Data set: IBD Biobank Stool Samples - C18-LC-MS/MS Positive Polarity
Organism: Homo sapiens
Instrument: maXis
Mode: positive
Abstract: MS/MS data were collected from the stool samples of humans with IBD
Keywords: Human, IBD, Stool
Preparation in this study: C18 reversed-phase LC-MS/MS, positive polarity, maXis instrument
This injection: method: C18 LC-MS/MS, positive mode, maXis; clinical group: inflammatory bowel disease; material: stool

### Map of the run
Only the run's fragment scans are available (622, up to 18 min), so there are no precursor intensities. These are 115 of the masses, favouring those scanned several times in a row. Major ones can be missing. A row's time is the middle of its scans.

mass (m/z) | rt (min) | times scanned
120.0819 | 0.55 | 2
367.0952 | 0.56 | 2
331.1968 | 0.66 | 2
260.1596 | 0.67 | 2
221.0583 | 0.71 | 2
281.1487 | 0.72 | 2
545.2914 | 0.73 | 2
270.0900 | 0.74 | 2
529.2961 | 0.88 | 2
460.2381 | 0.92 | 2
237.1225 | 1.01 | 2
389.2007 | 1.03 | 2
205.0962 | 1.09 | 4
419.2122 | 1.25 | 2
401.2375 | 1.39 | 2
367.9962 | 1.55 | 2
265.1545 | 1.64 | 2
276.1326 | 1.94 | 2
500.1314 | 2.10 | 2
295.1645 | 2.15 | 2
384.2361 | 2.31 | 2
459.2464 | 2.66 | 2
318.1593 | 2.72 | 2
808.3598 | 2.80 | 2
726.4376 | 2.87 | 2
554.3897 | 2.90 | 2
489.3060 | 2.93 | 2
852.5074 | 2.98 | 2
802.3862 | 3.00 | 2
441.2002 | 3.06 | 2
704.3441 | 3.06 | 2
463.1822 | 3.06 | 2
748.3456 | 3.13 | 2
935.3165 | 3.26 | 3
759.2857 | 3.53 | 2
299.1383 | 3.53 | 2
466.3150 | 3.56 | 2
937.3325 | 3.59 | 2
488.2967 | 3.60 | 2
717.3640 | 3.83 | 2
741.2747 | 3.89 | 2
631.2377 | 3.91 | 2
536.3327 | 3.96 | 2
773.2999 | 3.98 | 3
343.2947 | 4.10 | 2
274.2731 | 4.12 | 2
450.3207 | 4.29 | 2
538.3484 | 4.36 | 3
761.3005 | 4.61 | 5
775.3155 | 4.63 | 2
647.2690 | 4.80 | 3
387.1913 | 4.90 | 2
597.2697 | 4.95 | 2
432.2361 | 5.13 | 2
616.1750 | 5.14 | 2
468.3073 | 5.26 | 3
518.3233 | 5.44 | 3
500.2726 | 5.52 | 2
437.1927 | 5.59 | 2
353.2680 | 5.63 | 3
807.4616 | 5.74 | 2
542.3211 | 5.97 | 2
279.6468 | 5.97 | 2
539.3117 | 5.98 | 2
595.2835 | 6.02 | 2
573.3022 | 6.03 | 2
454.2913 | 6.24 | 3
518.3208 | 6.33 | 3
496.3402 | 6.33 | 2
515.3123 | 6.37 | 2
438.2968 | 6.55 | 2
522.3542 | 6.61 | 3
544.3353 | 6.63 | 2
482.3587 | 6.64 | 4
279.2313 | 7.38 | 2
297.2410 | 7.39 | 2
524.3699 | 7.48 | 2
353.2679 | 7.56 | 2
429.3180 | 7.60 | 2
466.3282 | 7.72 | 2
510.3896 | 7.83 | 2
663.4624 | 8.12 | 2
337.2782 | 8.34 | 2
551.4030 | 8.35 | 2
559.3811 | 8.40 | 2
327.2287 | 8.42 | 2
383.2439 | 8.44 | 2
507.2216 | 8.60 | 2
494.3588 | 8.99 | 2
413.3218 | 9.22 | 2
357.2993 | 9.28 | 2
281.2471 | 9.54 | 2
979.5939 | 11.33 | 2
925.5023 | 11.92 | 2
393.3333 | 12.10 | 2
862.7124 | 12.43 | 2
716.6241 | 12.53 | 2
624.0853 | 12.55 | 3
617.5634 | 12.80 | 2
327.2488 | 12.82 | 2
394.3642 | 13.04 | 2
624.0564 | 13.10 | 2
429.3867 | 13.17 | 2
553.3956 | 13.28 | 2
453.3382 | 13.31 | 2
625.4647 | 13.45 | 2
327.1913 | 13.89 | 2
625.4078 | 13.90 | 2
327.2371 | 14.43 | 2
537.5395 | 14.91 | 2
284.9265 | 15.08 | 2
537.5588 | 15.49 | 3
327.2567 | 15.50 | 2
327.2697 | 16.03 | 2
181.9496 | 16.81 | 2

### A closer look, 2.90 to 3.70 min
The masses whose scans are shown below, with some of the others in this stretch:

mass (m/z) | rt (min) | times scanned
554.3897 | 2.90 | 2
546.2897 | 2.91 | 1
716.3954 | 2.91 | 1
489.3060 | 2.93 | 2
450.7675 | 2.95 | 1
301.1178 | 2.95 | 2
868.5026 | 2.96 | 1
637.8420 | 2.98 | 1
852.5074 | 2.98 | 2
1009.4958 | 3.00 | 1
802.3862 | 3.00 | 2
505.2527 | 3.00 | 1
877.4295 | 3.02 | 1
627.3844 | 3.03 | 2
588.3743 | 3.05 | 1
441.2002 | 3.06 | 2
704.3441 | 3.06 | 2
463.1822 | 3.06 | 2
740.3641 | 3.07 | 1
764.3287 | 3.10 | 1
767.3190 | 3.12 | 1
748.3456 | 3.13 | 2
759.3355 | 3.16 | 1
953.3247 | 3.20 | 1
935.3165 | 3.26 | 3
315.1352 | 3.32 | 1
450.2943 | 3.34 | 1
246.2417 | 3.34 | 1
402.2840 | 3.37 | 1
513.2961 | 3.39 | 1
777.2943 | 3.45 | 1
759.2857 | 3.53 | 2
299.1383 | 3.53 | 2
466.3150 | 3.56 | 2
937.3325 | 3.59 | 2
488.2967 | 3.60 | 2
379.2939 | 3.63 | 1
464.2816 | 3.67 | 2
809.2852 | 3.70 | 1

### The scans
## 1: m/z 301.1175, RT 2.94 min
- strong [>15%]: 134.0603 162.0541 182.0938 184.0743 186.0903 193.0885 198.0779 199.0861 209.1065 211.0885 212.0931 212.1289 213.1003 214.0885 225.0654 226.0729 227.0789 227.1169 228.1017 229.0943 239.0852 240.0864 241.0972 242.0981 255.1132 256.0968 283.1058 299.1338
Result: Composition C16H17N2O4+; not identified further.
Peak formulas, by exact mass:
  134.0603: C8H8NO+
  162.0541: C9H8NO2+
  182.0938: C10H14O3+•
  186.0903: C12H12NO+
  193.0885: C14H11N+•
  198.0779: C12H10N2O+•
  199.0861: C12H11N2O+
  209.1065: C14H13N2+
  212.0931: C10H14NO4+
  225.0654: C13H9N2O2+
  226.0729: C13H10N2O2+•
  227.1169: C14H15N2O+
  228.1017: C14H14NO2+
  241.0972: C14H13N2O2+
  255.1132: C15H15N2O2+
  256.0968: C15H14NO3+
  283.1058: C16H15N2O3+

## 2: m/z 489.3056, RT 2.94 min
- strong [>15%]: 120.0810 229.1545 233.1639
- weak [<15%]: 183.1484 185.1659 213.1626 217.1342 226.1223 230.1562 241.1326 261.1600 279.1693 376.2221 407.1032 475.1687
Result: Ion C26H41N4O5+, likely [M+H]+ of C26H40N4O5; structure open.
Candidates for C26H40N4O5 [M+H]+, with the chance of each:
  0.07 CCC(C)C(NC(=O)C1CCCN1C(=O)C(NC(=O)C(N)Cc1ccccc1)C(C)CC)C(=O)O (in silico)
  0.05 CCC(C)C(NC(=O)C1CCCN1C(=O)C(CC(C)C)NC(=O)C(N)Cc1ccccc1)C(=O)O (in silico)
  0.04 CCC(C)C(NC(=O)C(N)Cc1ccccc1)C(=O)N1CCCC1C(=O)NC(CC(C)C)C(=O)O (in silico)
  0.84 none of these
Peak formulas, by exact mass:
  120.0810: C8H10N+
  229.1545: C11H21N2O3+
  233.1639: C14H21N2O+

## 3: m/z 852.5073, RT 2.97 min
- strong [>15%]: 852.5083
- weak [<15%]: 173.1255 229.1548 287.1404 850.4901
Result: Ion formula probably C44H71N5NaO10+.

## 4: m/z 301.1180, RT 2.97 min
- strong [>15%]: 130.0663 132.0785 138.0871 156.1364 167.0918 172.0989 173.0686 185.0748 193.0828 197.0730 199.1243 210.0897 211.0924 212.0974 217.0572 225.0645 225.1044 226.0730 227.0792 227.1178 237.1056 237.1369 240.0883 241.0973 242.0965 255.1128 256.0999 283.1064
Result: Ion C16H17N2O4+, likely [M+H]+ of C16H16N2O4; structure open.

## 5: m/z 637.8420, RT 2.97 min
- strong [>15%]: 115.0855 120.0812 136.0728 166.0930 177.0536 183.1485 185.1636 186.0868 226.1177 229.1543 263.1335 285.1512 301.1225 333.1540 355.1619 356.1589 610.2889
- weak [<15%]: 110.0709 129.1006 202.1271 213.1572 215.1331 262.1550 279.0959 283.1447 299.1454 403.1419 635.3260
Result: Low-mass fragments fit 120.0812 C8H10N+, 115.0855 C5H11N2O+. Commonly read as 120.0812 (phenylalanine immonium), though other structures fit.

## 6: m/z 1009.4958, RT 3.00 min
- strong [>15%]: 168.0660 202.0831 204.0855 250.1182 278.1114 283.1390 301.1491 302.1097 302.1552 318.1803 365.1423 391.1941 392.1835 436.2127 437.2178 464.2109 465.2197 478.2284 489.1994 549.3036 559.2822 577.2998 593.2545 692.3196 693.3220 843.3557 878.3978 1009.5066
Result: Low-mass fragments fit 168.0660 C8H10NO3+.

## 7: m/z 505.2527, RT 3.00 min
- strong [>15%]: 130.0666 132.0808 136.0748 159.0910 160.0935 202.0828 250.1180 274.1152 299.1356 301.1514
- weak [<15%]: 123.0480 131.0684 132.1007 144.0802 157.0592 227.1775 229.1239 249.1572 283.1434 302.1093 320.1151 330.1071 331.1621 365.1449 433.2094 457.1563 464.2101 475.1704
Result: Low-mass fragments fit 159.0910 C10H11N2+, 144.0802 C10H10N+, 132.0808 C9H10N+. Commonly read as 159.0910 (tryptophan immonium), though other structures fit.

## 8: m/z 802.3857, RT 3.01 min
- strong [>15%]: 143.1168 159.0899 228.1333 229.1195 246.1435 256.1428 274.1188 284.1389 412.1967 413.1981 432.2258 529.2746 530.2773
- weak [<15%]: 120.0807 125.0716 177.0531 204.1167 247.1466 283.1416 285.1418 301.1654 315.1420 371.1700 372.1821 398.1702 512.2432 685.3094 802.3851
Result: Ion C40H52N9O9+, likely [M+H]+ of C40H51N9O9; structure open. Likely class: Carboxylic acids and derivatives.
Candidates for C40H51N9O9 [M+H]+, with the chance of each:
  0.18 CC(C)C(NC(=O)C(CCC(N)=O)NC(=O)C(Cc1c[nH]c2ccccc12)NC(=O)C1CCCN1C(=O)C(Cc1c[nH]c2ccccc12)NC(=O)C(N)CO)C(=O)O (in silico)
  0.82 none of these
Peak formulas, by exact mass:
  120.0807: C8H10N+
  125.0716: C6H9N2O+
  143.1168: C7H15N2O+
  228.1333: C10H18N3O3+
  274.1188: C14H16N3O3+
  284.1389: C16H18N3O2+
  802.3851: C40H52N9O9+ (precursor)

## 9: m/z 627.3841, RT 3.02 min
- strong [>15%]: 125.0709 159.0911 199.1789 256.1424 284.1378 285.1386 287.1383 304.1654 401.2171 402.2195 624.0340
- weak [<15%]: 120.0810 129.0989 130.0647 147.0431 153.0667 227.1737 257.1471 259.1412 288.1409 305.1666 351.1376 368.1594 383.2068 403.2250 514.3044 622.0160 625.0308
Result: Ion C33H51N6O6+, likely [M+H]+ of C33H50N6O6; structure open.
Candidates for C33H50N6O6 [M+H]+, with the chance of each:
  0.10 CCC(C)C(N)C(=O)NC(C(=O)N1CCCC1C(=O)NC(Cc1c[nH]c2ccccc12)C(=O)NC(C(=O)O)C(C)C)C(C)CC (in silico)
  0.04 CCC(C)C(N)C(=O)NC(CC(C)C)C(=O)N1CCCC1C(=O)NC(Cc1c[nH]c2ccccc12)C(=O)NC(C(=O)O)C(C)C (in silico)
  0.86 none of these
Peak formulas, by exact mass:
  120.0810: C8H10N+
  125.0709: C6H9N2O+
  130.0647: C9H8N+
  159.0911: C10H11N2+
  287.1383: C16H19N2O3+
  304.1654: C16H22N3O3+
  383.2068: C21H27N4O3+
  401.2171: C21H29N4O4+

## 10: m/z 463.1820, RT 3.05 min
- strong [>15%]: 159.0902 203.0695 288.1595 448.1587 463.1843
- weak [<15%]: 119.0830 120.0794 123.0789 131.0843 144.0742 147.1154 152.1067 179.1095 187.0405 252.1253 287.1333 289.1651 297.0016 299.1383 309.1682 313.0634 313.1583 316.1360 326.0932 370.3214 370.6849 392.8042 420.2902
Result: [M+Na]+ of C24H28N2O6, probably Diferuloyl putrescine, COc1cc(C=CC(=O)NCCCCNC(=O)C=Cc2ccc(O)c(OC)c2)ccc1O. Likely class: Cinnamic acids and derivatives. This ion alone may not settle the call.
Peak formulas, by exact mass:
  123.0789: C6H12NaO+
  131.0843: C10H11+
  152.1067: C9H14NO+
  159.0902: C8H12N2Na+
  203.0695: C12H11O3+
  252.1253: C16H16N2O+•
  288.1595: C17H22NO3+
  448.1587: C23H25N2NaO6+•
  463.1843: C24H28N2NaO6+ (precursor)

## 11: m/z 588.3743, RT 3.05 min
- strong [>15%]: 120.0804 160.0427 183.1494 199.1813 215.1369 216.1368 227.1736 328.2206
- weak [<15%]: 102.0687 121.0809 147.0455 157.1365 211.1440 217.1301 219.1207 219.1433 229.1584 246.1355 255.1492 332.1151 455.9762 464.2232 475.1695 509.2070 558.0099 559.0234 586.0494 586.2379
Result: Ion formula probably C31H50N5O6+.
Candidates for C31H49N5O6 [M+H]+, with the chance of each:
  0.11 CCC(C)C(NC(=O)C(N)Cc1ccccc1)C(=O)NC(C(=O)N1CCCC1C(=O)NC(C(=O)O)C(C)C)C(C)CC (in silico)
  0.05 CCC(C)C(NC(=O)C(NC(=O)C1CCCN1C(=O)C(N)Cc1ccccc1)C(C)CC)C(=O)NC(C(=O)O)C(C)C
  0.03 CCC(C)C(NC(=O)C1CCCN1C(=O)C(N)Cc1ccccc1)C(=O)NC(CC(C)C)C(=O)NC(C(=O)O)C(C)C
  0.81 none of these
Peak formulas, by exact mass:
  120.0804: C8H10N+
  183.1494: C10H19N2O+
  199.1813: C11H23N2O+
  211.1440: C11H19N2O2+
  217.1301: C8H17N4O3+
  219.1433: C8H19N4O3+
  229.1584: C16H21O+
  246.1355: C12H16N5O+
  255.1492: C16H19N2O+

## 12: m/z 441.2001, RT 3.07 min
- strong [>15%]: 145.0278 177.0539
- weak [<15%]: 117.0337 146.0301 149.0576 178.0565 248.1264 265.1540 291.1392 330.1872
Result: Comes out with scan 10, and together they fit one molecule, C24H28N2O6, as [M+Na]+ there and [M+H]+ here. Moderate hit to Diferuloyl putrescine, COc1cc(C=CC(=O)NCCCCNC(=O)C=Cc2ccc(O)c(OC)c2)ccc1O; C24H28N2O6 as [M+H]+. The formula is firmer than the structure.
Peak formulas, by exact mass:
  117.0337: C8H5O+
  145.0278: C9H5O2+
  177.0539: C10H9O3+
  248.1264: C14H18NO3+
  265.1540: C14H21N2O3+
  291.1392: C20H19O2+

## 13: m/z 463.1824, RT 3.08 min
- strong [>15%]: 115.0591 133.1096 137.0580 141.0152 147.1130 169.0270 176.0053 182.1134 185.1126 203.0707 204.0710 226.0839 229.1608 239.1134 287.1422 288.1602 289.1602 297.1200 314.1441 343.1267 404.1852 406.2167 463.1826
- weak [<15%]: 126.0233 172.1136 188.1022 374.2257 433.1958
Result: [M+Na]+ of C24H28N2O6, probably Diferuloyl putrescine, COc1cc(C=CC(=O)NCCCCNC(=O)C=Cc2ccc(O)c(OC)c2)ccc1O. Likely class: Cinnamic acids and derivatives. This ion alone may not settle the call.
Peak formulas, by exact mass:
  137.0580: C6H10NaO2+
  147.1130: C6H15N2O2+
  176.0053: C4H4N2O6+•
  203.0707: C12H11O3+
  226.0839: C12H13NNaO2+
  288.1602: C17H22NO3+
  297.1200: C15H18N2NaO3+
  404.1852: C23H27NNaO4+
  463.1826: C24H28N2NaO6+ (precursor)

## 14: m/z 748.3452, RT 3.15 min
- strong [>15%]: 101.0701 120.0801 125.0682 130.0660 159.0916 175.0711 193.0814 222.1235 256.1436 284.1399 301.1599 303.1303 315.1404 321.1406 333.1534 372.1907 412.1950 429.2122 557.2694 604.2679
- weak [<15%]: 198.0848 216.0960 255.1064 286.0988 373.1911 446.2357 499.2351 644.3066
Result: Low-mass fragments fit 130.0660 C9H8N+, 101.0701 C4H9N2O+. Commonly read as 130.0660 (indole methylene), though other structures fit.

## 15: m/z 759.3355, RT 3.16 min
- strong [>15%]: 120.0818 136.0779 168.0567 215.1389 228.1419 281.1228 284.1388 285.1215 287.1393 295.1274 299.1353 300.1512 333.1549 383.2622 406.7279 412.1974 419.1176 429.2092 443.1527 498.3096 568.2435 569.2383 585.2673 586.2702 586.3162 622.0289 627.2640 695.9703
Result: Low-mass fragments fit 120.0818 C8H10N+. Commonly read as 120.0818 (phenylalanine immonium), though other structures fit.

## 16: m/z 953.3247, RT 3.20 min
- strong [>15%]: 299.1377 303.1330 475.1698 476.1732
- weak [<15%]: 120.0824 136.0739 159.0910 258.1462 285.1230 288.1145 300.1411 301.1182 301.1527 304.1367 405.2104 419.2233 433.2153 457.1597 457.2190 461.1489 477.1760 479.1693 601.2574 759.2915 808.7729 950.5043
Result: Ion C45H53N4O19+, likely [M+H]+ of C45H52N4O19; structure open.
Peak formulas, by exact mass:
  285.1230: C16H17N2O3+
  299.1377: C17H19N2O3+
  303.1330: C16H19N2O4+

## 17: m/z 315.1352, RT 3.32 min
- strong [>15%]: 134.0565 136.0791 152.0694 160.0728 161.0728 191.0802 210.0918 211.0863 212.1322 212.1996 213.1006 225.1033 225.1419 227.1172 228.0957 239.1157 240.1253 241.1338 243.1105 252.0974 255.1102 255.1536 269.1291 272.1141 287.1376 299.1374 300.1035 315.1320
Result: Neutral losses: CH2O2 to 269.1291, C2H2O3 to 241.1338.

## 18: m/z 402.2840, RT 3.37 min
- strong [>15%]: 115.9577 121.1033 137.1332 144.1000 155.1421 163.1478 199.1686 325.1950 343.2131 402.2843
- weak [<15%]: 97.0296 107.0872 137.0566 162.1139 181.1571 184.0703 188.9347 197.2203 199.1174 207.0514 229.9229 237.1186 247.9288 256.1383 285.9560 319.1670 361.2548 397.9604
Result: Neutral losses: C3H9N to 343.2131. Low-mass fragments fit 163.1478 C12H19+, 137.1332 C10H17+. Tentative formulas, best first: C21H40NO6+ 0.32.

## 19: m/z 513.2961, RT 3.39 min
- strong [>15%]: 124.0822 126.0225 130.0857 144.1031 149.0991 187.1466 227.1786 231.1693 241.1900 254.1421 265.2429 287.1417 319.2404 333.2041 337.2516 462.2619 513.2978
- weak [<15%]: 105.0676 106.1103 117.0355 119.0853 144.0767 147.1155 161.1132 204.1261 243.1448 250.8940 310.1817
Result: Low-mass fragments fit 119.0853 C9H11+.

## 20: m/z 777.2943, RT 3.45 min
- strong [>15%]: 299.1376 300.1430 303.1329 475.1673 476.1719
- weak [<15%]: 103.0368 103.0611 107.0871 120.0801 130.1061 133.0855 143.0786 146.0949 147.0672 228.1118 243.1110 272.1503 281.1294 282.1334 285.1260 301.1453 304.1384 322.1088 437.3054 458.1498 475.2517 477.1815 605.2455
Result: Ion formula probably C39H45N4O13+. This ion alone may not settle the call.
Peak formulas, by exact mass:
  120.0801: C8H10N+
  133.0855: C6H13O3+
  147.0672: C7H7N4+
  228.1118: C13H14N3O+
  243.1110: C14H15N2O2+
  272.1503: C13H22NO5+
  281.1294: C17H17N2O2+
  282.1334: C14H20NO5+
  285.1260: C21H17O+
  299.1376: C17H19N2O3+
  303.1329: C16H19N2O4+
  304.1384: C13H22NO7+

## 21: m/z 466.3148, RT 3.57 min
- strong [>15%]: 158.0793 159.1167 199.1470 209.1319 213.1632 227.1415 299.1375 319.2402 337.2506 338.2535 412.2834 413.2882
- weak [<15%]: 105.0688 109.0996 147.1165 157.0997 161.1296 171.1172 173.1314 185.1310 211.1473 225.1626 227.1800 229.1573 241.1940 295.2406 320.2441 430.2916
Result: Formula C26H43NO6, ion [M+H]+. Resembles glycocholic acid (C1(C(C)CCC(=O)NCC(=O)O)CCC2C3C(O)CC4CC(O)CCC4(C)C3CC(O)C12C) but not peak for peak; possibly an isomer.
Peak formulas, by exact mass:
  105.0688: C8H9+
  147.1165: C11H15+
  159.1167: C12H15+
  171.1172: C13H15+
  173.1314: C13H17+
  185.1310: C14H17+
  199.1470: C15H19+
  209.1319: C16H17+
  211.1473: C16H19+
  213.1632: C16H21+
  225.1626: C17H21+
  227.1415: C16H19O+
  227.1800: C17H23+
  229.1573: C16H21O+
  241.1940: C18H25+
  319.2402: C24H31+
  337.2506: C24H33O+
  412.2834: C26H38NO3+

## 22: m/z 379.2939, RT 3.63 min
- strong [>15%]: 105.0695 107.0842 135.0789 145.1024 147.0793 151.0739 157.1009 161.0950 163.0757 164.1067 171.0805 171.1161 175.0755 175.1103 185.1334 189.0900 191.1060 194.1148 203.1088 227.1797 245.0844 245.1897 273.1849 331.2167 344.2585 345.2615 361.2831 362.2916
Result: Ion C22H39N2O3+, likely [M+H]+ of C22H38N2O3; structure open.
Peak formulas, by exact mass:
  105.0695: C8H9+
  107.0842: C8H11+
  147.0793: C10H11O+
  157.1009: C12H13+
  161.0950: C11H13O+
  163.0757: C10H11O2+
  164.1067: C10H14NO+
  171.0805: C12H11O+
  171.1161: C13H15+
  175.0755: C11H11O2+
  175.1103: C12H15O+
  185.1334: C14H17+
  189.0900: C12H13O2+
  191.1060: C12H15O2+
  245.1897: C17H25O+
  344.2585: C22H34NO2+
  361.2831: C22H37N2O2+
  362.2916: C22H38N2O2+•

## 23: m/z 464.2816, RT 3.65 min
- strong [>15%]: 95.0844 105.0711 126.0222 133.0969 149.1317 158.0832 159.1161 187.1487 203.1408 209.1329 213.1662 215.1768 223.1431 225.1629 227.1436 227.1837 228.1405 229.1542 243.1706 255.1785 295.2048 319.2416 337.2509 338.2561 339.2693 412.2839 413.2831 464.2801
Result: Ion formula probably C26H42NO4S+. Likely class: Steroids and steroid derivatives.
Peak formulas, by exact mass:
  95.0844: C7H11+
  126.0222: C2H8NO3S+
  149.1317: C11H17+
  159.1161: C12H15+
  187.1487: C14H19+
  209.1329: C16H17+
  213.1662: C13H25S+
  225.1629: C17H21+
  227.1436: C16H19O+
  227.1837: C14H27S+
  228.1405: C12H22NOS+
  255.1785: C15H27OS+
  295.2048: C21H27O+
  319.2416: C24H31+
  337.2509: C24H33O+
  412.2839: C26H38NO3+
  464.2801: C26H42NO4S+ (precursor)

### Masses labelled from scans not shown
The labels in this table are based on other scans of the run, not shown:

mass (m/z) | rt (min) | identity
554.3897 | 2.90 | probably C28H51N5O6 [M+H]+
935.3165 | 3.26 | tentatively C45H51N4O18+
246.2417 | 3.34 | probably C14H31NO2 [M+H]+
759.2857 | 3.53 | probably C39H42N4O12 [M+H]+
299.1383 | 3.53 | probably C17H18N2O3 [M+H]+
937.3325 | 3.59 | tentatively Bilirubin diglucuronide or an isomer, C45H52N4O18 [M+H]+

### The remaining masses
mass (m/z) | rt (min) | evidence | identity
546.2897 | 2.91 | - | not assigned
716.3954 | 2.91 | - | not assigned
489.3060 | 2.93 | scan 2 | probably C26H40N4O5 [M+H]+
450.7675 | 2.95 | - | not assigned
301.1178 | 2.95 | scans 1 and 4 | probably C16H16N2O4 [M+H]+
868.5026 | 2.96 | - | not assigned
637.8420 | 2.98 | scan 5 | not assigned
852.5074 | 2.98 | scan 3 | tentatively C44H71N5NaO10+
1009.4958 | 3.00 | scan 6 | not assigned
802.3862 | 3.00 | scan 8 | probably C40H51N9O9 [M+H]+
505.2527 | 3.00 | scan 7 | not assigned
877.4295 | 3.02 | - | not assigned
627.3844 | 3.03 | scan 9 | probably C33H50N6O6 [M+H]+
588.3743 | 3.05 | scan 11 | tentatively C31H50N5O6+
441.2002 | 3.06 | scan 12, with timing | probably [M+H]+ of the molecule that gives 463.1822 (likely Diferuloyl putrescine)
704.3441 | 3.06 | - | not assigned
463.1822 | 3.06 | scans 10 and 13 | likely Diferuloyl putrescine, C24H28N2O6 [M+Na]+
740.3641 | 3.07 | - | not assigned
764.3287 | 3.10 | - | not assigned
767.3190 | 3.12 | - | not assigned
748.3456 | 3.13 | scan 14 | not assigned
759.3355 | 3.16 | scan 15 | not assigned
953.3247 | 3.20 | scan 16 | probably C45H52N4O19 [M+H]+
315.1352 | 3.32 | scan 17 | not assigned
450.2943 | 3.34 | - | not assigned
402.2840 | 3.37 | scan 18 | not assigned
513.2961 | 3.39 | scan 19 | not assigned
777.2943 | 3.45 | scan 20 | tentatively C39H45N4O13+
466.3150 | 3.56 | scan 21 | tentatively glycocholic acid or an isomer, C26H43NO6 [M+H]+
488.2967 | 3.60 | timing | probably [M+Na]+ of the molecule that gives 466.3150 (tentatively glycocholic acid or an isomer)
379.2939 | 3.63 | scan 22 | probably C22H38N2O3 [M+H]+
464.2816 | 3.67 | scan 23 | tentatively C26H42NO4S+
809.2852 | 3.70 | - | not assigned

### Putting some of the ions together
- At 3.06 min, 2 masses probably come from one molecule, likely Diferuloyl putrescine (C24H28N2O6): 463.1822 [M+Na]+ and 441.2002 [M+H]+.
- At 3.56 min, 2 masses probably come from one molecule, tentatively glycocholic acid or an isomer (C26H43NO6): 466.3150 [M+H]+ and 488.2967 [M+Na]+.